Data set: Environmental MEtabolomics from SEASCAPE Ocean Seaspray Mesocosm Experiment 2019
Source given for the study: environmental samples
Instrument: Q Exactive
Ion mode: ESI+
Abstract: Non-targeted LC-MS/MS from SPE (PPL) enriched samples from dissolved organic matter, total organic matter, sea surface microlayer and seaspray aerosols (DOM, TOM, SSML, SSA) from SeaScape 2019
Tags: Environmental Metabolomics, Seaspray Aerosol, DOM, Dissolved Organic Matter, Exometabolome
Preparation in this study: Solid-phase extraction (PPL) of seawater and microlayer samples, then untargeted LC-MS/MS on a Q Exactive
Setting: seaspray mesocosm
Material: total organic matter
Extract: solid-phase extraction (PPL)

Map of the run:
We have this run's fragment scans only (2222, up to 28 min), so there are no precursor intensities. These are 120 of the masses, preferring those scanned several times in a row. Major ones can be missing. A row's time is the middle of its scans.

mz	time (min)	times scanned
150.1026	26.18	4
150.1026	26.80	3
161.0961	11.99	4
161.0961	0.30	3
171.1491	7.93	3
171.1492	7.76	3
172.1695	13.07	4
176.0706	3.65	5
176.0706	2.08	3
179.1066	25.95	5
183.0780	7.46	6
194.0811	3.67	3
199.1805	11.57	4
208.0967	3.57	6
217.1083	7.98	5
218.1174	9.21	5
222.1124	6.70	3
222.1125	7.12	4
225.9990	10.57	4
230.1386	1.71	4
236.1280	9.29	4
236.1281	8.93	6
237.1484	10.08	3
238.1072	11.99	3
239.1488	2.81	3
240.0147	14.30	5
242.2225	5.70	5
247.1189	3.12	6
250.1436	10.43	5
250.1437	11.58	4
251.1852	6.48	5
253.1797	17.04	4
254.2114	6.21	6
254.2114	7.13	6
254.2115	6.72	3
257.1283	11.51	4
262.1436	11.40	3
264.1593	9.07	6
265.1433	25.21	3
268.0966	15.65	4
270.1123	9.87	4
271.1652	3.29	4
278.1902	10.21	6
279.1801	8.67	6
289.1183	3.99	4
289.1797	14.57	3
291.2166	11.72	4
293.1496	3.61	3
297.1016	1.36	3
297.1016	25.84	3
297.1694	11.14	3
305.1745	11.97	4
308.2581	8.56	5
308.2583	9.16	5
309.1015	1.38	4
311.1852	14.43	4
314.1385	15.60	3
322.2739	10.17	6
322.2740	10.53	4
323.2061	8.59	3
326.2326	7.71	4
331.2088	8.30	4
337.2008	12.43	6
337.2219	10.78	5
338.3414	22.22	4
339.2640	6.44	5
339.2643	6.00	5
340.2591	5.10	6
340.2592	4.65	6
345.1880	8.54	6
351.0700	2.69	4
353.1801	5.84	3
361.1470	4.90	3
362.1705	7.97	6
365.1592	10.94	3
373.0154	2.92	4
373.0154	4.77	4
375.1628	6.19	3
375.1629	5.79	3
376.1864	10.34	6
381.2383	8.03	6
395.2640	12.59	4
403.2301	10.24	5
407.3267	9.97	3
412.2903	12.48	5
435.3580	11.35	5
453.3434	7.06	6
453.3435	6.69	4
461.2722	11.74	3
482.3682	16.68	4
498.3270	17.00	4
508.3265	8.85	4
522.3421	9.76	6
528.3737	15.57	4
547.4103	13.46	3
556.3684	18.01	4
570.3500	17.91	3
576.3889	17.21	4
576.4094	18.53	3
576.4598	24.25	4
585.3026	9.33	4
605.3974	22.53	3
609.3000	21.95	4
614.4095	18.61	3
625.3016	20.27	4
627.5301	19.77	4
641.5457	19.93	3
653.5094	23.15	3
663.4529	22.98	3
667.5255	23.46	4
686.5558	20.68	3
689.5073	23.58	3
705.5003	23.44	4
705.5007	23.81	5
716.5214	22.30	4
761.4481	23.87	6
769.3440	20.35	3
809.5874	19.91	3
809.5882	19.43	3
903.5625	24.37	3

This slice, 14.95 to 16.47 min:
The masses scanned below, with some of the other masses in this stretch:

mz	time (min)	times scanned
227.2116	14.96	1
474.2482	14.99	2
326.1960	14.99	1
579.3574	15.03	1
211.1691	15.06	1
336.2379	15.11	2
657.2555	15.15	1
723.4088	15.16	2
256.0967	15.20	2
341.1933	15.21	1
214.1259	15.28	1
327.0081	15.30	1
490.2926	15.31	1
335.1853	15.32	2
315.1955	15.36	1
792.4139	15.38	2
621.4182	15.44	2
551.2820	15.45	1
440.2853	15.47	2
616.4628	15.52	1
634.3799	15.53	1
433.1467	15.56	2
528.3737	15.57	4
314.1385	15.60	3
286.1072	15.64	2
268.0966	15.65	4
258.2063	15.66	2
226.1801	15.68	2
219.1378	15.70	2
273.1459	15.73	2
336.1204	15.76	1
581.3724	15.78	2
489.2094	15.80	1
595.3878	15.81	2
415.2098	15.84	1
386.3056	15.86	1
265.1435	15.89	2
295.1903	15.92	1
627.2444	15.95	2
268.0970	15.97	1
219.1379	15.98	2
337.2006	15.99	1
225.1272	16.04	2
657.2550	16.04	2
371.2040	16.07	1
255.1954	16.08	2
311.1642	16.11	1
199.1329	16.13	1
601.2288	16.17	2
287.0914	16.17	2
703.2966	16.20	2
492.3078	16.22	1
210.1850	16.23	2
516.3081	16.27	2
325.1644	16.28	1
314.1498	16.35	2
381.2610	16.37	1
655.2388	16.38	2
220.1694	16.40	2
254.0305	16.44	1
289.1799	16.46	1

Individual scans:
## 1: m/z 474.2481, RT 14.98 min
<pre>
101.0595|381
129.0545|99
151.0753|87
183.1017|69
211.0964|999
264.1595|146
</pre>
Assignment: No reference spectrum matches. Formula candidates: C26H36NO7+ 0.86. If C26H36NO7+: assigned product ions: 264.1595 C15H22NO3+, 211.0964 C11H15O4+, 183.1017 C10H15O3+, 151.0753 C9H11O2+, 129.0545 C6H9O3+, 101.0595 C5H9O2+.

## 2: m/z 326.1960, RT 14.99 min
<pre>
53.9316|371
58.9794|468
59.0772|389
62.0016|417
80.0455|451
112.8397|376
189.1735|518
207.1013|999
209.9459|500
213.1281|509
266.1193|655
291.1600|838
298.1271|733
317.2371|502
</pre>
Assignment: Ion formula probably C17H28NO5+.

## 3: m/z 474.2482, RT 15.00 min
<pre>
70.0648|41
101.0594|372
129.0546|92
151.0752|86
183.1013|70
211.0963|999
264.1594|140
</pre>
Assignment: Level 4: C26H36NO7+.
Annotated peaks:
101.0594 C5H9O2+
129.0546 C6H9O3+
151.0752 C9H11O2+
183.1013 C10H15O3+
211.0963 C11H15O4+
264.1594 C15H22NO3+

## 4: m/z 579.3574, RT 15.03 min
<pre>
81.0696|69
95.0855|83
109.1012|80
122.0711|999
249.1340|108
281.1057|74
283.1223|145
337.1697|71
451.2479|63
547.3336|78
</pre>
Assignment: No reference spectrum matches. No formula scored well. Fragments with one fitting formula: 122.0711 C6H8N3+, 109.1012 C8H13+, 95.0855 C7H11+, 81.0696 C6H9+.

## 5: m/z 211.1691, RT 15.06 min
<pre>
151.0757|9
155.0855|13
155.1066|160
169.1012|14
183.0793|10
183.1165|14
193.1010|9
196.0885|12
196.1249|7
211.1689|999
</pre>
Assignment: Ion C13H23O2+, likely [M+H]+ of C13H22O2; structure open. Confidence 0.83.
Annotated peaks:
155.1066 C9H15O2+ loss of C4H8
211.1689 C13H23O2+ (precursor)

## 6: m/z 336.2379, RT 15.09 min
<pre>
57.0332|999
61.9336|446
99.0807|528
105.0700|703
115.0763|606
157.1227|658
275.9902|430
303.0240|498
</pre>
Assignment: Ion formula probably C16H34NO6+. Confidence 0.81.
Annotated peaks:
57.0332 C3H5O+
99.0807 C6H11O+
105.0700 C8H9+
157.1227 C9H17O2+

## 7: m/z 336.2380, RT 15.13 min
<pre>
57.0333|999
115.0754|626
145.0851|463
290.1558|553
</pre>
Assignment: The ion is C16H34NO6+. Confidence 0.93.
Annotated peaks:
57.0333 C3H5O+
115.0754 C6H11O2+
145.0851 C7H13O3+

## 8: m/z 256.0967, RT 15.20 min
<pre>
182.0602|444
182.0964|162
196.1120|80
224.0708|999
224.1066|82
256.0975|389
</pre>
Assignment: Ion C15H14NO3+, likely [M+H]+ of C15H13NO3; structure open. Confidence 0.78.
Annotated peaks:
182.0602 C12H8NO+ loss of C3H6O2
182.0964 C13H12N+ loss of C2H2O3
224.0708 C14H10NO2+ loss of CH4O
256.0975 C15H14NO3+ (precursor)

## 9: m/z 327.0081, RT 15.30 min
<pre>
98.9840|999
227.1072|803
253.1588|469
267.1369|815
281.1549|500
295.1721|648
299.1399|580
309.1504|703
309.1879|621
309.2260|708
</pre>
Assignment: Ion formula probably C9H19Cl3O4P+. A better scan would help confirm this.

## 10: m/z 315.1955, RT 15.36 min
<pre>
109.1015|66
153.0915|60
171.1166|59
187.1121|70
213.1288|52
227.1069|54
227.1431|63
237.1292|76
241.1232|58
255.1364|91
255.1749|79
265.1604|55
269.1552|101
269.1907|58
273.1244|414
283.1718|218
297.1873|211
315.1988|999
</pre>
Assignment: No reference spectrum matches. No formula scored well. Losses from the precursor: CH2O2 to 269.1907, C2H4O2 to 255.1749. Fragments with one fitting formula: 171.1166 C13H15+, 153.0915 C9H13O2+, 109.1015 C8H13+.

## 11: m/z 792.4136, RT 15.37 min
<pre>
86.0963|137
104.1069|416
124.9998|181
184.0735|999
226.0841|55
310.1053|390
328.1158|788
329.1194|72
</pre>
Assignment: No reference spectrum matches. No formula scored well. Fragments with one fitting formula: 104.1069 C5H14NO+, 86.0963 C5H12N+. Commonly read as 104.1069 (choline), though other structures fit.

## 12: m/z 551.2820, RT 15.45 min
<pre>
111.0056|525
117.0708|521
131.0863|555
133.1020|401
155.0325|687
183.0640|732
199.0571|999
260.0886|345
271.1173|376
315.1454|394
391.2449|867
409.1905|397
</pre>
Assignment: Ion C27H44NaO10+, likely [M+Na]+ of C27H44O10; structure open. This ion alone may not settle the call. Confidence 0.87.
Annotated peaks:
111.0056 C3H4NaO3+
117.0708 C9H9+
131.0863 C10H11+
133.1020 C10H13+
199.0571 C7H12NaO5+
260.0886 C11H16O7+•
271.1173 C13H19O6+
391.2449 C21H36NaO5+

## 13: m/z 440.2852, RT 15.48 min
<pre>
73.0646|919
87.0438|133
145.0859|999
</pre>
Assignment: Ion C20H42NO9+, likely [M+NH4]+ of C20H38O9; structure open. Confidence 0.79.
Annotated peaks:
73.0646 C4H9O+
87.0438 C4H7O2+
145.0859 C7H13O3+

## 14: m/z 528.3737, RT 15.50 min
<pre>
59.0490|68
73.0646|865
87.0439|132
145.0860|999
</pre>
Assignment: Ion C25H54NO10+, likely [M+NH4]+ of C25H50O10; structure open. Confidence 0.84.
Annotated peaks:
59.0490 C3H7O+
73.0646 C4H9O+
87.0439 C4H7O2+
145.0860 C7H13O3+

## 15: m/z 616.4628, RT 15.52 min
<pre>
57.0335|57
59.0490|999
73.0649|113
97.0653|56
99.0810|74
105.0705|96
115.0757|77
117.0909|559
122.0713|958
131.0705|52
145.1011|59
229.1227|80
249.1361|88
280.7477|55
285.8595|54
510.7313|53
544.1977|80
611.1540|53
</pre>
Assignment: Likely PPG (10), CC(O)COC(C)COC(C)COC(C)COC(C)COC(C)COC(C)COC(C)COC(C)COC(C)CO (C30H62O11, [M+NH4]+). Confidence 0.83.
Annotated peaks:
57.0335 C3H5O+
59.0490 C3H7O+
73.0649 C4H9O+
97.0653 C6H9O+
99.0810 C6H11O+
105.0705 C8H9+
115.0757 C6H11O2+
117.0909 C6H13O2+
131.0705 C6H11O3+
145.1011 C11H13+
229.1227 C15H17O2+
Structure candidates for C30H62O11 [M+NH4]+, most likely first:
0.83 PPG (10), CC(O)COC(C)COC(C)COC(C)COC(C)COC(C)COC(C)COC(C)COC(C)COC(C)CO
0.17 something else

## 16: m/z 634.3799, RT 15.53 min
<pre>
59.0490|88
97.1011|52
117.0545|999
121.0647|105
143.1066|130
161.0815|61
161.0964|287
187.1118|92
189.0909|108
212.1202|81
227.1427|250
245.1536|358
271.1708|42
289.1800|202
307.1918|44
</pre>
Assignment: Ion C31H56NO12+, likely [M+NH4]+ of C31H52O12; structure open. Confidence 0.93.
Annotated peaks:
59.0490 C3H7O+
97.1011 C7H13+
117.0545 C5H9O3+
121.0647 C8H9O+
143.1066 C8H15O2+
161.0815 C7H13O4+
161.0964 C11H13O+
187.1118 C13H15O+
189.0909 C12H13O2+
227.1427 C16H19O+
245.1536 C16H21O2+
289.1800 C18H25O3+

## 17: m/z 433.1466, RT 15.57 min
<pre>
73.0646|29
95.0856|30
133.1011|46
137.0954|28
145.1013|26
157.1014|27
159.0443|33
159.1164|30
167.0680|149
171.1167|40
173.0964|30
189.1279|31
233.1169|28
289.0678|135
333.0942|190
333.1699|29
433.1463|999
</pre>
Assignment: Ion formula probably C20H26NaO9+. Confidence 0.83.
Annotated peaks:
73.0646 C4H9O+
95.0856 C7H11+
133.1011 C10H13+
137.0954 C9H13O+
145.1013 C11H13+
157.1014 C12H13+
159.0443 C10H7O2+
159.1164 C12H15+
167.0680 C7H12NaO3+
171.1167 C13H15+
173.0964 C12H13O+
189.1279 C13H17O+
233.1169 C14H17O3+
289.0678 C13H14NaO6+
333.0942 C15H18NaO7+
433.1463 C20H26NaO9+ (precursor)

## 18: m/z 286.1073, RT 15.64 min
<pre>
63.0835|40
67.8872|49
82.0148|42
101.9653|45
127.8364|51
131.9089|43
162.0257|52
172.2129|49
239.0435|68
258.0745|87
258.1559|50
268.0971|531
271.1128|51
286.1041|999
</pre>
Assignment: Likely Coumarin 343, O=C(O)c1cc2cc3c4c(c2oc1=O)CCCN4CCC3 (C16H15NO4, [M+H]+). A better scan would help confirm this. Confidence 0.70.
Annotated peaks:
268.0971 C16H14NO3+ loss of H2O
286.1041 C16H16NO4+ (precursor)
Structure candidates for C16H15NO4 [M+H]+, most likely first:
0.70 Coumarin 343, O=C(O)c1cc2cc3c4c(c2oc1=O)CCCN4CCC3
0.04 O=C1c2cc3c(cc2C2=CC(O)CC4CCN1C24)OCO3
0.26 something else

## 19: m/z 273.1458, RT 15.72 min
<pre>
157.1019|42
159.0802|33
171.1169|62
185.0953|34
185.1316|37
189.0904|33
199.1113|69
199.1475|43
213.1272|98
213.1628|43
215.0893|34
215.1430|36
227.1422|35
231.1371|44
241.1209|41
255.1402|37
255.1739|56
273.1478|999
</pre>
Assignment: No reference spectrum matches. No formula scored well.

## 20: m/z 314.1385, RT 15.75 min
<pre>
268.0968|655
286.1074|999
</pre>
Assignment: Likely Coumarin 314, CCOC(=O)c1cc2cc3c4c(c2oc1=O)CCCN4CCC3 (C18H19NO4, [M+H]+). Confidence 0.87.
Annotated peaks:
268.0968 C16H14NO3+ loss of C2H6O
286.1074 C16H16NO4+ loss of C2H4
Structure candidates for C18H19NO4 [M+H]+, most likely first:
0.87 Coumarin 314, CCOC(=O)c1cc2cc3c4c(c2oc1=O)CCCN4CCC3
0.13 something else

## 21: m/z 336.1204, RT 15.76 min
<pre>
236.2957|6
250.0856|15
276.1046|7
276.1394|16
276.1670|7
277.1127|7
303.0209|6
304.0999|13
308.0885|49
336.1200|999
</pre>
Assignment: Tentatively Coumarin 314, CCOC(=O)c1cc2cc3c4c(c2oc1=O)CCCN4CCC3 (C18H19NO4, [M+Na]+). Confidence 0.69.
Annotated peaks:
250.0856 C16H12NO2+
308.0885 C16H15NNaO4+ loss of C2H4
336.1200 C18H19NNaO4+ (precursor)
Structure candidates for C18H19NO4 [M+Na]+, most likely first:
0.69 Coumarin 314, CCOC(=O)c1cc2cc3c4c(c2oc1=O)CCCN4CCC3
0.04 CCOC(=O)c1c(-c2ccccc2)c(C(C)=O)c(=O)n(C)c1C
0.04 diethyl 2-[(naphthalen-1-ylamino)methylidene]propanedioate, CCOC(=O)C(=CNc1cccc2ccccc12)C(=O)OCC
0.04 CCOC(=O)C1C2CCC(CC2=O)C12C(=O)Nc1ccccc12
0.03 ethyl 2-(2-ethoxycarbonylanilino)benzoate, CCOC(=O)c1ccccc1Nc1ccccc1C(=O)OCC
0.16 something else

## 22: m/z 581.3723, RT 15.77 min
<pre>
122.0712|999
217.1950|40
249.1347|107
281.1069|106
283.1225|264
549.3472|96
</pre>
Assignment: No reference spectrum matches. Formula candidates: C30H53N4O5S+ 0.42. Fragments with one fitting formula: 122.0712 C6H8N3+.

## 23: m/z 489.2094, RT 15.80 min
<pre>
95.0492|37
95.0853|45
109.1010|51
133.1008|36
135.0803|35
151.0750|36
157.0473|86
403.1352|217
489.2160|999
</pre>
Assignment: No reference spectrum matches. Formula candidates: C24H34NaO9+ 0.64. The first would be C24H34O9 as [M+Na]+. If C24H34NaO9+: peaks explained: 403.1352 C19H24NaO8+, 157.0473 C5H10NaO4+, 151.0750 C9H11O2+, 135.0803 C9H11O+, 133.1008 C10H13+, 109.1010 C8H13+, 95.0853 C7H11+, 95.0492 C6H7O+.

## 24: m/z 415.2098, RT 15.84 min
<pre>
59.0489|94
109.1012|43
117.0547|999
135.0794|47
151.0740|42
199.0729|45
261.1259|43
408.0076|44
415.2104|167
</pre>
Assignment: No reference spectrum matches. No formula scored well. Fragments with one fitting formula: 117.0547 C5H9O3+, 59.0489 C3H7O+.

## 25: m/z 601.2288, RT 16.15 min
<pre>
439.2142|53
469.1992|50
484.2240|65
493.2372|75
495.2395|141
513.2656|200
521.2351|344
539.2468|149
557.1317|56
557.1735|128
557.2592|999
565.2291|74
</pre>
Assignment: Ion formula probably C32H33N4O8+. A better scan would help confirm this. Much of the strong signal is not assigned to this ion.

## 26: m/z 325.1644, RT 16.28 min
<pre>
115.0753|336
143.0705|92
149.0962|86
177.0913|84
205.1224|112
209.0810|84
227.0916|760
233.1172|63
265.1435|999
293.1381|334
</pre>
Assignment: Ion C17H25O6+, likely [M+H]+ of C17H24O6; structure open. Confidence 0.88.
Annotated peaks:
115.0753 C6H11O2+
143.0705 C7H11O3+
149.0962 C10H13O+
177.0913 C11H13O2+
205.1224 C13H17O2+
209.0810 C11H13O4+
227.0916 C11H15O5+ loss of C6H10O
233.1172 C14H17O3+ loss of C3H8O3
265.1435 C15H21O4+ loss of C2H4O2
293.1381 C16H21O5+ loss of CH4O

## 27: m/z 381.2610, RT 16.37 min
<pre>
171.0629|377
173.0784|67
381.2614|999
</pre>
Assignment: Ion formula probably C20H38NaO5+. Confidence 0.65.
Annotated peaks:
171.0629 C6H12NaO4+
173.0784 C6H14NaO4+
381.2614 C20H38NaO5+ (precursor)

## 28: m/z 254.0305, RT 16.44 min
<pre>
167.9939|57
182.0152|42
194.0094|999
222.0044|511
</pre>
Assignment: Tentatively methyl 2-(1,3-benzothiazol-2-ylsulfanyl)propanoate, COC(=O)C(C)Sc1nc2ccccc2s1 (C11H11NO2S2, [M+H]+). Confidence 0.50.
Annotated peaks:
167.9939 C7H6NS2+ loss of C4H6O2
194.0094 C9H8NS2+ loss of C2H4O2
222.0044 C10H8NOS2+ loss of CH4O
Structure candidates for C11H11NO2S2 [M+H]+, most likely first:
0.50 methyl 2-(1,3-benzothiazol-2-ylsulfanyl)propanoate, COC(=O)C(C)Sc1nc2ccccc2s1
0.50 something else

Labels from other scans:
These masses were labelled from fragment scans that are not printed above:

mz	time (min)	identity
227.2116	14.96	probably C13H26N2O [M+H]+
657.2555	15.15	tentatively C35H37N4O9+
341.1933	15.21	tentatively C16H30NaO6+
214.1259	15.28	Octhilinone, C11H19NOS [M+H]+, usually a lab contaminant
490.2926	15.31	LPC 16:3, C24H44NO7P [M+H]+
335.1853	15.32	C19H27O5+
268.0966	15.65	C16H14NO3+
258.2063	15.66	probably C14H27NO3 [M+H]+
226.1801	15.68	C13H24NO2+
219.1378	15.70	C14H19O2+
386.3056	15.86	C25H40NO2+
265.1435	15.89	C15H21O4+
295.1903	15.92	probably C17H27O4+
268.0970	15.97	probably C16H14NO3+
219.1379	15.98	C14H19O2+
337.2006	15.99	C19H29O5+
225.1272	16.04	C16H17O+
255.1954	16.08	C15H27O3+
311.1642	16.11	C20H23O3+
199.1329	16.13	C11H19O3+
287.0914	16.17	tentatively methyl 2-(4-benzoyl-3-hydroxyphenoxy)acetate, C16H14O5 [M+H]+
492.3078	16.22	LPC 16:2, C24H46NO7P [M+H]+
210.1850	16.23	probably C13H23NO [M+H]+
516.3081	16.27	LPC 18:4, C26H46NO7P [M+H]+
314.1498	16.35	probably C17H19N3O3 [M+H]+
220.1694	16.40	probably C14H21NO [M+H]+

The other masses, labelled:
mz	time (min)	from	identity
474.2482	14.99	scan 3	C26H36NO7+
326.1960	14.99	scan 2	tentatively C17H28NO5+
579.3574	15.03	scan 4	unknown
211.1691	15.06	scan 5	probably C13H22O2 [M+H]+
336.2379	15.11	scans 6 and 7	tentatively C16H34NO6+
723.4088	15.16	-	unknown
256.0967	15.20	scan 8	probably C15H13NO3 [M+H]+
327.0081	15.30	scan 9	tentatively C9H19Cl3O4P+
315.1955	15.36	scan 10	unknown
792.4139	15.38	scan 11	unknown
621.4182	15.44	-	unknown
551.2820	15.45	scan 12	probably C27H44O10 [M+Na]+
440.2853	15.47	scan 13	probably C20H38O9 [M+NH4]+
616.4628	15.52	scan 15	likely PPG (10), C30H62O11 [M+NH4]+, usually a lab contaminant
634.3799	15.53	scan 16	probably C31H52O12 [M+NH4]+
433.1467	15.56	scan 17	tentatively C20H26NaO9+
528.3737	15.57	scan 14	probably C25H50O10 [M+NH4]+
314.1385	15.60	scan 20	likely Coumarin 314, C18H19NO4 [M+H]+, usually a lab contaminant
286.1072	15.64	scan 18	likely Coumarin 343, C16H15NO4 [M+H]+, usually a lab contaminant
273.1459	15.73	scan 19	unknown
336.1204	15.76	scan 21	tentatively Coumarin 314, C18H19NO4 [M+Na]+, usually a lab contaminant
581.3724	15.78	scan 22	unknown
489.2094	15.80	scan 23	unknown
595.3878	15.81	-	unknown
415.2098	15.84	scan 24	unknown
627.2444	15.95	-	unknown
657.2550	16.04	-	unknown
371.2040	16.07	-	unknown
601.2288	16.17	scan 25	tentatively C32H33N4O8+ (the spectrum may be mixed)
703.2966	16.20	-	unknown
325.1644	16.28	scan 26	probably C17H24O6 [M+H]+
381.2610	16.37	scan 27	tentatively C20H38NaO5+
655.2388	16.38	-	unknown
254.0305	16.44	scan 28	tentatively methyl 2-(1,3-benzothiazol-2-ylsulfanyl)propanoate, C11H11NO2S2 [M+H]+
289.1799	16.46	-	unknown